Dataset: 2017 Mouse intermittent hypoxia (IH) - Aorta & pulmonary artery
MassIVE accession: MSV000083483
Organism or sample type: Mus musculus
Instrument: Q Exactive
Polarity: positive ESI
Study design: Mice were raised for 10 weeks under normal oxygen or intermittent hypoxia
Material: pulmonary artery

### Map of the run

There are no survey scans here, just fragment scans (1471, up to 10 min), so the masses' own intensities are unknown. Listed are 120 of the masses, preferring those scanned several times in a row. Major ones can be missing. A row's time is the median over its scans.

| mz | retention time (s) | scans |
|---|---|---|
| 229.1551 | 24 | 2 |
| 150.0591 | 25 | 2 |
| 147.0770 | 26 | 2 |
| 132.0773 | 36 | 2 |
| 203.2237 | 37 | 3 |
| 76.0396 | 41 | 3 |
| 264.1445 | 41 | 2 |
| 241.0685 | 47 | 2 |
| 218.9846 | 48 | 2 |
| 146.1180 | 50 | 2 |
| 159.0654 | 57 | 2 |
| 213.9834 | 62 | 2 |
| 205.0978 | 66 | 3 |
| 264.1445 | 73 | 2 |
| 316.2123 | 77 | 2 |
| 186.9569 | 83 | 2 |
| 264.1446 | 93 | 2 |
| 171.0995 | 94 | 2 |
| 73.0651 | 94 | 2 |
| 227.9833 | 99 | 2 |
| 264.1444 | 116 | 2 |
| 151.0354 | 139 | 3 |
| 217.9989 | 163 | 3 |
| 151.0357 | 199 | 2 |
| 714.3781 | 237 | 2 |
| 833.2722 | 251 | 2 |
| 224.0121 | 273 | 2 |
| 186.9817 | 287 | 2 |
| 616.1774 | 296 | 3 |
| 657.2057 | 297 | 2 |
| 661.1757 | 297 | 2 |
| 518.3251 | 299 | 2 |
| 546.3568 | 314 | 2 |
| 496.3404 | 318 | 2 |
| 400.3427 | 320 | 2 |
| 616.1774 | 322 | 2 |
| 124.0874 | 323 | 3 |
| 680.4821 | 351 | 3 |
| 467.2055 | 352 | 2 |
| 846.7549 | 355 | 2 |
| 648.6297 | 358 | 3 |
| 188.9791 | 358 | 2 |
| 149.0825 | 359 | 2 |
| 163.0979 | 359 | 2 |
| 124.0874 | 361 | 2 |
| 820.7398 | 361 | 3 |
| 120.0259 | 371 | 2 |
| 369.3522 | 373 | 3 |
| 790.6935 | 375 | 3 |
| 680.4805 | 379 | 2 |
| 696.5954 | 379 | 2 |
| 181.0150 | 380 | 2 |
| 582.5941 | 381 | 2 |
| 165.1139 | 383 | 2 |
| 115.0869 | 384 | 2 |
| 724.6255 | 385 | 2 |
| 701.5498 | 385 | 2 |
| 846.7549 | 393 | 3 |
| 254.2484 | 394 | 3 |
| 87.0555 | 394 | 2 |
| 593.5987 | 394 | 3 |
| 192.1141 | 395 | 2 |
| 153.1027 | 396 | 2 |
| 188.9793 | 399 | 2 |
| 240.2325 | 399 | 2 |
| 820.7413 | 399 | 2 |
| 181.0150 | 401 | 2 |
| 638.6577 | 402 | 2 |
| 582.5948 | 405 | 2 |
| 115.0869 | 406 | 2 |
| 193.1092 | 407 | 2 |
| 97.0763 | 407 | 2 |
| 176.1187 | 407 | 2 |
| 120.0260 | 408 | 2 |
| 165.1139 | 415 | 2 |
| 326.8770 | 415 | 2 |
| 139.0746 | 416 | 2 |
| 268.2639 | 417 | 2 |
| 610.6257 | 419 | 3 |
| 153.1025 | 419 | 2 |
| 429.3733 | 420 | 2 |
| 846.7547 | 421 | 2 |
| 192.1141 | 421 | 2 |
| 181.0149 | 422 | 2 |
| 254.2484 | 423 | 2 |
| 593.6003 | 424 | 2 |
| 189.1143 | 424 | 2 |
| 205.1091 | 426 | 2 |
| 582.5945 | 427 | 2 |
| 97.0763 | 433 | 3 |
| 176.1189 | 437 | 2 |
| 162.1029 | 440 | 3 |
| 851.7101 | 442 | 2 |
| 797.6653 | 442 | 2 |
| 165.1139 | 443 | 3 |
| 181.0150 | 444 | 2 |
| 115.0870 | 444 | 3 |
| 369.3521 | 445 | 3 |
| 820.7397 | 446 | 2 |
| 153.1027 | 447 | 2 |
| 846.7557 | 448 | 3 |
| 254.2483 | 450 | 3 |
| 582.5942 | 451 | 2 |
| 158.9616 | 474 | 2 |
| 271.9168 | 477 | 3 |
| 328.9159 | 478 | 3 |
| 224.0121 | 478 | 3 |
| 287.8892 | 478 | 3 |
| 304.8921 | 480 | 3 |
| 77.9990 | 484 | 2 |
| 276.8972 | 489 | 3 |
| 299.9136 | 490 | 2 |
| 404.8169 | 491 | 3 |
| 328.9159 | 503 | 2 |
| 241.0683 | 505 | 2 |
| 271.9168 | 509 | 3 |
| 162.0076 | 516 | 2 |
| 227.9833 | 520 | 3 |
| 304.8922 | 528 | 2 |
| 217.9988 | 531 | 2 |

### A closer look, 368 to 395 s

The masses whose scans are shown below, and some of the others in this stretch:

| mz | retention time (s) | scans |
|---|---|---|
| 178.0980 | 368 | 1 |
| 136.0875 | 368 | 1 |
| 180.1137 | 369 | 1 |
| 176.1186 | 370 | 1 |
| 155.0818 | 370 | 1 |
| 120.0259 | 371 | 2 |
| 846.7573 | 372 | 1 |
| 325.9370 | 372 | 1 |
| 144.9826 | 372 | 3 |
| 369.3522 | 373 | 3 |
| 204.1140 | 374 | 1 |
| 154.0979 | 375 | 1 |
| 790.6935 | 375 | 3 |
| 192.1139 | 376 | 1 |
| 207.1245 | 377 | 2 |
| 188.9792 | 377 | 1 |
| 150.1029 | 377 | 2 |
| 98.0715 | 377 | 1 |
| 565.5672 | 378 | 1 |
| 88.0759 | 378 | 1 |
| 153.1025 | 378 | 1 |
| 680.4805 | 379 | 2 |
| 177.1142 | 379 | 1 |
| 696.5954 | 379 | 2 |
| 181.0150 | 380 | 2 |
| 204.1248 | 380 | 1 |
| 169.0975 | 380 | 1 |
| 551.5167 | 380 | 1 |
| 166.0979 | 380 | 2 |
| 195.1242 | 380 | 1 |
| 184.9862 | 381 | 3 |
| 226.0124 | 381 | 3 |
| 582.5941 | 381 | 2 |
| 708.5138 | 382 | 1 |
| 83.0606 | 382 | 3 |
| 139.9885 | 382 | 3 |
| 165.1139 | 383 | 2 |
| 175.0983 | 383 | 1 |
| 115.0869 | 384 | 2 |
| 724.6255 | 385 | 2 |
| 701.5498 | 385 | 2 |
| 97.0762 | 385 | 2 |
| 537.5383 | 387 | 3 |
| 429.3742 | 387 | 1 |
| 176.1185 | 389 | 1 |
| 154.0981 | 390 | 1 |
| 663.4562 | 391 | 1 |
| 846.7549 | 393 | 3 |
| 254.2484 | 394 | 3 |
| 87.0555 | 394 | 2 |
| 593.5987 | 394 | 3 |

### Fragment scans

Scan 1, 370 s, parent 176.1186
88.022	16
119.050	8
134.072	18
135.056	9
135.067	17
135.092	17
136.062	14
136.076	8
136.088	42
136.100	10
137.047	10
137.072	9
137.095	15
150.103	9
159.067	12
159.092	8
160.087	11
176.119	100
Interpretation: Ion formula probably C10H14N3+.
Peak formulas, by exact mass: 176.119 = precursor; 160.087 = C9H10N3+ (loss of CH4); 159.092 = C10H11N2+ (loss of NH3); 150.103 = C8H12N3+ (loss of C2H2); 137.095 = C7H11N3+•; 136.100 = C8H12N2+•; 136.088 = C7H10N3+ (loss of C3H4); 135.092 = C8H11N2+ (loss of C2H3N); 134.072 = C7H8N3+ (loss of C3H6)

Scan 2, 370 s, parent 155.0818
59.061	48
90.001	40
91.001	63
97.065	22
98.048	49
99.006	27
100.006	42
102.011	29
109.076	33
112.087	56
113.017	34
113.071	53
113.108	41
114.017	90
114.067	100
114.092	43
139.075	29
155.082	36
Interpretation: Ion formula probably C7H11N2O2+.

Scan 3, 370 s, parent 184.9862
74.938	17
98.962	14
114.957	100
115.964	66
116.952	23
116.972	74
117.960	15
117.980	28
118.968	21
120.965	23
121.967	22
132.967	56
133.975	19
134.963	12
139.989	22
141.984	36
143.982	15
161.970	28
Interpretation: Likely inorganic or metal-containing ion.

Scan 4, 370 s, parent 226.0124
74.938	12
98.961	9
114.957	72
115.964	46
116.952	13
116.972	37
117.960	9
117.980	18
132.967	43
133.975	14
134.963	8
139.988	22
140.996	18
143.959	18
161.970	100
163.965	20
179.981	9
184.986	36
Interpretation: Likely inorganic or metal-containing ion.

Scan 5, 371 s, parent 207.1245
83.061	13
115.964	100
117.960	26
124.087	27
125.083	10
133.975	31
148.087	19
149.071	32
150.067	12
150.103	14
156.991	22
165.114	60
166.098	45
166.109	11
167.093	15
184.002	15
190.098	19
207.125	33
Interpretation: Ion formula probably C10H15N4O+. This scan alone may not settle the call.
Peak formulas, by exact mass: 207.125 = precursor; 190.098 = C10H12N3O+ (loss of NH3); 167.093 = C7H11N4O+ (loss of C3H4); 166.098 = C8H12N3O+ (loss of C2H3N); 165.114 = C8H13N4+ (loss of C2H2O); 150.103 = C8H12N3+ (loss of C2H3NO); 150.067 = C7H8N3O+ (loss of C3H7N); 149.071 = C8H9N2O+ (loss of C2H6N2); 148.087 = C8H10N3+ (loss of C2H5NO); 125.083 = C5H9N4+ (loss of C5H6O); 124.087 = C6H10N3+ (loss of C4H5NO); 83.061 = C4H7N2+

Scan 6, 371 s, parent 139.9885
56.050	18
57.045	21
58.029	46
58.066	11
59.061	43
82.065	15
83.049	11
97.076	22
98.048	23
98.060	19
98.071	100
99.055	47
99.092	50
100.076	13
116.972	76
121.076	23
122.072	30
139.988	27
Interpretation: No confident match or formula.

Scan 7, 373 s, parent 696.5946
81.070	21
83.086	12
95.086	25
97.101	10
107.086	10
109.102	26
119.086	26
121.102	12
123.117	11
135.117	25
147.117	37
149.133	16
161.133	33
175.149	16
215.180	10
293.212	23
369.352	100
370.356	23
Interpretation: Ion C45H78NO4+, likely [M+NH4]+ of C45H74O4; structure open. Class: Steroids and steroid derivatives.
Peak formulas, by exact mass: 369.352 = C27H45+; 293.212 = C18H29O3+; 215.180 = C16H23+; 175.149 = C13H19+; 161.133 = C12H17+; 149.133 = C11H17+; 147.117 = C11H15+; 135.117 = C10H15+; 123.117 = C9H15+; 121.102 = C9H13+; 119.086 = C9H11+; 109.102 = C8H13+; 107.086 = C8H11+; 97.101 = C7H13+; 95.086 = C7H11+; 83.086 = C6H11+; 81.070 = C6H9+

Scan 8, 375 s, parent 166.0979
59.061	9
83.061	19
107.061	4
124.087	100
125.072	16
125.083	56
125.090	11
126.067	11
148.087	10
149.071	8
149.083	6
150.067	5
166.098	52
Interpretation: Ion C8H12N3O+, likely [M+H]+ of C8H11N3O; structure open.
Peak formulas, by exact mass: 166.098 = precursor; 150.067 = C7H8N3O+ (loss of CH4); 149.071 = C8H9N2O+ (loss of NH3); 148.087 = C8H10N3+ (loss of H2O); 126.067 = C5H8N3O+ (loss of C3H4); 125.072 = C6H9N2O+ (loss of C2H3N); 124.087 = C6H10N3+ (loss of C2H2O); 107.061 = C6H7N2+ (loss of C2H5NO); 83.061 = C4H7N2+ (loss of C4H5NO); 59.061 = C2H7N2+
Ranked candidates for C8H11N3O [M+H]+: N-(2,5-dimethylpyrimidin-4-yl)acetamide, CC(=O)Nc1nc(C)ncc1C (in silico) (9%); CC(=O)Nc1cnc(C)nc1C (in silico) (4%); CC(=O)Nc1nc(C)cnc1C (in silico) (4%); other (83%)

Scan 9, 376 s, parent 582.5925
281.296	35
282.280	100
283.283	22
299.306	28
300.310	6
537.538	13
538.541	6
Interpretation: [M+NH4]+ of C36H72N2O2; probably N-[2-(hexadecanoylamino)ethyl]octadecanamide, CCCCCCCCCCCCCCCCCC(=O)NCCNC(=O)CCCCCCCCCCCCCCC or a near isomer.
Peak formulas, by exact mass: 537.538 = C34H69N2O2+ (loss of C2H7N); 299.306 = C18H39N2O+; 282.280 = C18H36NO+; 281.296 = C18H37N2+

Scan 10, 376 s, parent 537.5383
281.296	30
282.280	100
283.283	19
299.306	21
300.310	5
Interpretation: [M+H]+ of C34H68N2O2; a weak lead is N-[2-(hexadecanoylamino)ethyl]hexadecanamide, CCCCCCCCCCCCCCCC(=O)NCCNC(=O)CCCCCCCCCCCCCCC or something close to it. Class: Fatty Acyls.
Peak formulas, by exact mass: 299.306 = C18H39N2O+; 282.280 = C18H36NO+; 281.296 = C18H37N2+

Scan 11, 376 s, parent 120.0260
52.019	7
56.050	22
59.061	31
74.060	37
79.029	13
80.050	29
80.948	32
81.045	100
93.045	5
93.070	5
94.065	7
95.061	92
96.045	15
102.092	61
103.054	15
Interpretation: Unknown.

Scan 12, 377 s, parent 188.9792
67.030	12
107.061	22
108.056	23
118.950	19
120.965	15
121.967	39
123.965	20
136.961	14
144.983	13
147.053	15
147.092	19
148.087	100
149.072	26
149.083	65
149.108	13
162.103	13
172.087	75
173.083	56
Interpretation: Not annotated.

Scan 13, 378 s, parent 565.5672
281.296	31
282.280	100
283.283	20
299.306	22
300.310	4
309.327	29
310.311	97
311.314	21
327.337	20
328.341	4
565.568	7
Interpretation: [M+H]+ of C36H72N2O2; probably N-[2-(hexadecanoylamino)ethyl]octadecanamide, CCCCCCCCCCCCCCCCCC(=O)NCCNC(=O)CCCCCCCCCCCCCCC or a near isomer. Class: Fatty Acyls.
Peak formulas, by exact mass: 565.568 = precursor; 327.337 = C20H43N2O+; 310.311 = C20H40NO+; 309.327 = C20H41N2+; 299.306 = C18H39N2O+; 282.280 = C18H36NO+; 281.296 = C18H37N2+

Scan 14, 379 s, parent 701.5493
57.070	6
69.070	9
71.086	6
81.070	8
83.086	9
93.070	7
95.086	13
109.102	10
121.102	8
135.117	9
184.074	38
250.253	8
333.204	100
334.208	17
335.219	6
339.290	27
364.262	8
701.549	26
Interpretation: By mass alone: 135.117 C10H15+, 121.102 C9H13+, 109.102 C8H13+, 95.086 C7H11+, 93.070 C7H9+, 83.086 C6H11+, 81.070 C6H9+, 71.086 C5H11+, 69.070 C5H9+, 57.070 C4H9+.

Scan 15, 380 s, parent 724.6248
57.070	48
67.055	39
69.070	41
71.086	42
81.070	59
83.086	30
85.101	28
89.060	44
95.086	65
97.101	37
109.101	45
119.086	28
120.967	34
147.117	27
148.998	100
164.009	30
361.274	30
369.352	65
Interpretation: By mass alone: 147.117 C11H15+, 119.086 C9H11+, 109.101 C8H13+, 97.101 C7H13+, 95.086 C7H11+, 89.060 C4H9O2+, 85.101 C6H13+, 83.086 C6H11+, 81.070 C6H9+, 71.086 C5H11+, 69.070 C5H9+, 67.055 C5H7+, 57.070 C4H9+.

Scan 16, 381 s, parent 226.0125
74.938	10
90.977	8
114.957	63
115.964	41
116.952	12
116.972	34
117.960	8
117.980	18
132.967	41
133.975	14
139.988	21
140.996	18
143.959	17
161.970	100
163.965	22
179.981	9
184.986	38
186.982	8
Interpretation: Likely inorganic or metal-containing ion.

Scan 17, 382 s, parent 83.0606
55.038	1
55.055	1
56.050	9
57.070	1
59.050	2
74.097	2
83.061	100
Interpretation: [M+H]+ of C4H6N2; best candidate, uncertain: Fomepizole, Cc1cn[nH]c1. Class: Azoles. This scan alone may not settle the call.
Peak formulas, by exact mass: 83.061 = precursor; 56.050 = C3H6N+ (loss of HCN)
Ranked candidates for C4H6N2 [M+H]+: Fomepizole, Cc1cn[nH]c1 (51%); 4-methylimidazole, Cc1cnc[nH]1 (8%); other (41%)

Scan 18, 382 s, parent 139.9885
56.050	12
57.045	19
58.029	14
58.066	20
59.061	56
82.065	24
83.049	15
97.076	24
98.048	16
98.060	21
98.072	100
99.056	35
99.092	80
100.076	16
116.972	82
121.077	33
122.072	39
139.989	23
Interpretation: Unassigned.

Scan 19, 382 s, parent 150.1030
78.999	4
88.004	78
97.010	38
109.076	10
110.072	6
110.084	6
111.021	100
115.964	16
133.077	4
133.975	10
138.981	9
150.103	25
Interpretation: Ion formula probably C8H12N3+. May be an in-source fragment. Some main peaks are unassigned, so the spectrum may be mixed.

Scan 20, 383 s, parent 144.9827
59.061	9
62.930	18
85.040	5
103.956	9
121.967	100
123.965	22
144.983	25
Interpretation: Likely inorganic or metal-containing ion.

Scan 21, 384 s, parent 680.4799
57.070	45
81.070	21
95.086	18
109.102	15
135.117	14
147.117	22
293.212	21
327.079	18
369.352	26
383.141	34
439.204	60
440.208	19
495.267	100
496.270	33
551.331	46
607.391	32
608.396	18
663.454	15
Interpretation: [M+NH4]+ of C42H63O4P; best candidate, uncertain: Tris(2,4-di-tert-butylphenyl)phosphate, CC(C)(C)c1ccc(OP(=O)(Oc2ccc(C(C)(C)C)cc2C(C)(C)C)Oc2ccc(C(C)(C)C)cc2C(C)(C)C)c(C(C)(C)C)c1. Class: Organic phosphoric acids and derivatives.
Peak formulas, by exact mass: 663.454 = C42H64O4P+ (loss of NH3); 607.391 = C38H56O4P+ (loss of C4H11N); 551.331 = C34H48O4P+; 495.267 = C30H40O4P+; 439.204 = C26H32O4P+; 383.141 = C22H24O4P+; 369.352 = C27H45+; 327.079 = C18H16O4P+; 147.117 = C11H15+; 135.117 = C10H15+; 109.102 = C8H13+; 95.086 = C7H11+; 81.070 = C6H9+; 57.070 = C4H9+
Ranked candidates for C42H63O4P [M+NH4]+: Tris(2,4-di-tert-butylphenyl)phosphate, CC(C)(C)c1ccc(OP(=O)(Oc2ccc(C(C)(C)C)cc2C(C)(C)C)Oc2ccc(C(C)(C)C)cc2C(C)(C)C)c(C(C)(C)C)c1 (58%); tris(3,5-ditert-butylphenyl) phosphate, CC(C)(C)c1cc(OP(=O)(Oc2cc(C(C)(C)C)cc(C(C)(C)C)c2)Oc2cc(C(C)(C)C)cc(C(C)(C)C)c2)cc(C(C)(C)C)c1 (6%); other (36%)

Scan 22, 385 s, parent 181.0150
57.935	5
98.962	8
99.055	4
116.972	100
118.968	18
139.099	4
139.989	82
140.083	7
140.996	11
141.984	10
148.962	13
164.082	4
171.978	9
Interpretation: Likely inorganic or metal-containing ion.

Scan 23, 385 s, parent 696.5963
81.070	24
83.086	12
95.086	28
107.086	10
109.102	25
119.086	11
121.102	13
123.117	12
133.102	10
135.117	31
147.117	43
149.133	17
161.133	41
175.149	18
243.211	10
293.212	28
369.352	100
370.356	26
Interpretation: Ion C45H78NO4+, likely [M+NH4]+ of C45H74O4; structure open. Class: Steroids and steroid derivatives.
Peak formulas, by exact mass: 369.352 = C27H45+; 293.212 = C18H29O3+; 243.211 = C18H27+; 175.149 = C13H19+; 161.133 = C12H17+; 149.133 = C11H17+; 147.117 = C11H15+; 135.117 = C10H15+; 133.102 = C10H13+; 123.117 = C9H15+; 121.102 = C9H13+; 119.086 = C9H11+; 109.102 = C8H13+; 107.086 = C8H11+; 95.086 = C7H11+; 83.086 = C6H11+; 81.070 = C6H9+

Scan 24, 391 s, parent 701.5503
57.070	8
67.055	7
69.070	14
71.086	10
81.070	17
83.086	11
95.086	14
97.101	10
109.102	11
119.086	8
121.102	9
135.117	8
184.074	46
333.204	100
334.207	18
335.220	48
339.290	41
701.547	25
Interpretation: By mass alone: 135.117 C10H15+, 121.102 C9H13+, 119.086 C9H11+, 109.102 C8H13+, 97.101 C7H13+, 95.086 C7H11+, 83.086 C6H11+, 81.070 C6H9+, 71.086 C5H11+, 69.070 C5H9+, 67.055 C5H7+, 57.070 C4H9+.

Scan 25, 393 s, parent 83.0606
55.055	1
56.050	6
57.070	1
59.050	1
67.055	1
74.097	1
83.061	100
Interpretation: [M+H]+ of C4H6N2; best candidate, uncertain: Fomepizole, Cc1cn[nH]c1. Class: Azoles.
Peak formulas, by exact mass: 83.061 = precursor; 56.050 = C3H6N+ (loss of HCN)
Ranked candidates for C4H6N2 [M+H]+: Fomepizole, Cc1cn[nH]c1 (62%); 4-methylimidazole, Cc1cnc[nH]1 (6%); other (32%)

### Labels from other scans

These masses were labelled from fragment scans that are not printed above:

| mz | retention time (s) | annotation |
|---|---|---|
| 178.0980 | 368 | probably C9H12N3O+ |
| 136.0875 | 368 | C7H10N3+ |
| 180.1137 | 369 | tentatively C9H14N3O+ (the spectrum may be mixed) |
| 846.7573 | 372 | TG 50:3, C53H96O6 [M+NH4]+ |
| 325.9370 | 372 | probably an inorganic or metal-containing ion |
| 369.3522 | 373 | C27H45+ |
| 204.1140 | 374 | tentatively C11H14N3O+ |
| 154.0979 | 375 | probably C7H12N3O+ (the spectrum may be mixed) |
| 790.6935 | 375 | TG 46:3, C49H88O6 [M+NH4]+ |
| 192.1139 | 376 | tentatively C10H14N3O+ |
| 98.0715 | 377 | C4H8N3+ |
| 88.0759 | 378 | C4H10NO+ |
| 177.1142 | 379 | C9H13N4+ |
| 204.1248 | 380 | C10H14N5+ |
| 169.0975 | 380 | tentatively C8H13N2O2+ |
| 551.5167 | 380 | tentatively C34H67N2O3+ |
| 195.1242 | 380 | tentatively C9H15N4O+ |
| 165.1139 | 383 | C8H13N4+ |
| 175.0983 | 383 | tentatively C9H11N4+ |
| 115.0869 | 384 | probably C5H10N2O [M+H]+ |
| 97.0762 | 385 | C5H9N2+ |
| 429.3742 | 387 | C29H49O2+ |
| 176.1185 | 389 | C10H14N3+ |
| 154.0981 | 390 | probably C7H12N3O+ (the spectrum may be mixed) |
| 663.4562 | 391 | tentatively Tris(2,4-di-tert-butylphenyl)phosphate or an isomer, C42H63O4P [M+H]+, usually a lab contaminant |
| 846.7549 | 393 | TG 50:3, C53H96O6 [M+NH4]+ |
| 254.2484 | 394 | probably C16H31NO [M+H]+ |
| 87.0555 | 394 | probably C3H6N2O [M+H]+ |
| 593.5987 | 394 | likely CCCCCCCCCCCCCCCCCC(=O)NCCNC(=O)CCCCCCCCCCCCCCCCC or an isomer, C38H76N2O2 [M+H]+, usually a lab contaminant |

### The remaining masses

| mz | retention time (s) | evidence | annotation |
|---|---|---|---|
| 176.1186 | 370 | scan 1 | tentatively C10H14N3+ |
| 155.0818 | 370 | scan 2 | tentatively C7H11N2O2+ |
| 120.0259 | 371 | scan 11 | no label |
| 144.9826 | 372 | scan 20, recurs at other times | probably an inorganic or metal-containing ion (perhaps background, or a peak's tail) |
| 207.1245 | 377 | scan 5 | tentatively C10H15N4O+ |
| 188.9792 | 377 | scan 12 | no label |
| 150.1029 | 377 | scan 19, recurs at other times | tentatively C8H12N3+ (the spectrum may be mixed) (perhaps background, or a peak's tail) |
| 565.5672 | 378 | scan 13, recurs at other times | likely N-[2-(hexadecanoylamino)ethyl]octadecanamide or an isomer, C36H72N2O2 [M+H]+, usually a lab contaminant (perhaps background, or a peak's tail) |
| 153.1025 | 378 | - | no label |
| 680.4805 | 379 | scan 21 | tentatively Tris(2,4-di-tert-butylphenyl)phosphate, C42H63O4P [M+NH4]+, usually a lab contaminant |
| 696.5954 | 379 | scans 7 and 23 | probably C45H74O4 [M+NH4]+ |
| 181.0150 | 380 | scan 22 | probably an inorganic or metal-containing ion |
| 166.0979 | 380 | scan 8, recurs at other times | probably C8H11N3O [M+H]+ (perhaps background, or a peak's tail) |
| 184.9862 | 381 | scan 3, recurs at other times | probably an inorganic or metal-containing ion (perhaps background, or a peak's tail) |
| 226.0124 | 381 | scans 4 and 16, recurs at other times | probably an inorganic or metal-containing ion (perhaps background, or a peak's tail) |
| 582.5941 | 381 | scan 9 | likely N-[2-(hexadecanoylamino)ethyl]octadecanamide or an isomer, C36H72N2O2 [M+NH4]+, usually a lab contaminant |
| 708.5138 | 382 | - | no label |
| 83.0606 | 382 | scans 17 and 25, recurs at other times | tentatively Fomepizole, C4H6N2 [M+H]+ (perhaps background, or a peak's tail) |
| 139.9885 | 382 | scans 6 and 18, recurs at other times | no label (perhaps background, or a peak's tail) |
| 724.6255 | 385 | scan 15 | no label |
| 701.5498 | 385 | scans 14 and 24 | no label |
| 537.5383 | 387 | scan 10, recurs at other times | tentatively N-[2-(hexadecanoylamino)ethyl]hexadecanamide or an isomer, C34H68N2O2 [M+H]+, usually a lab contaminant (perhaps background, or a peak's tail) |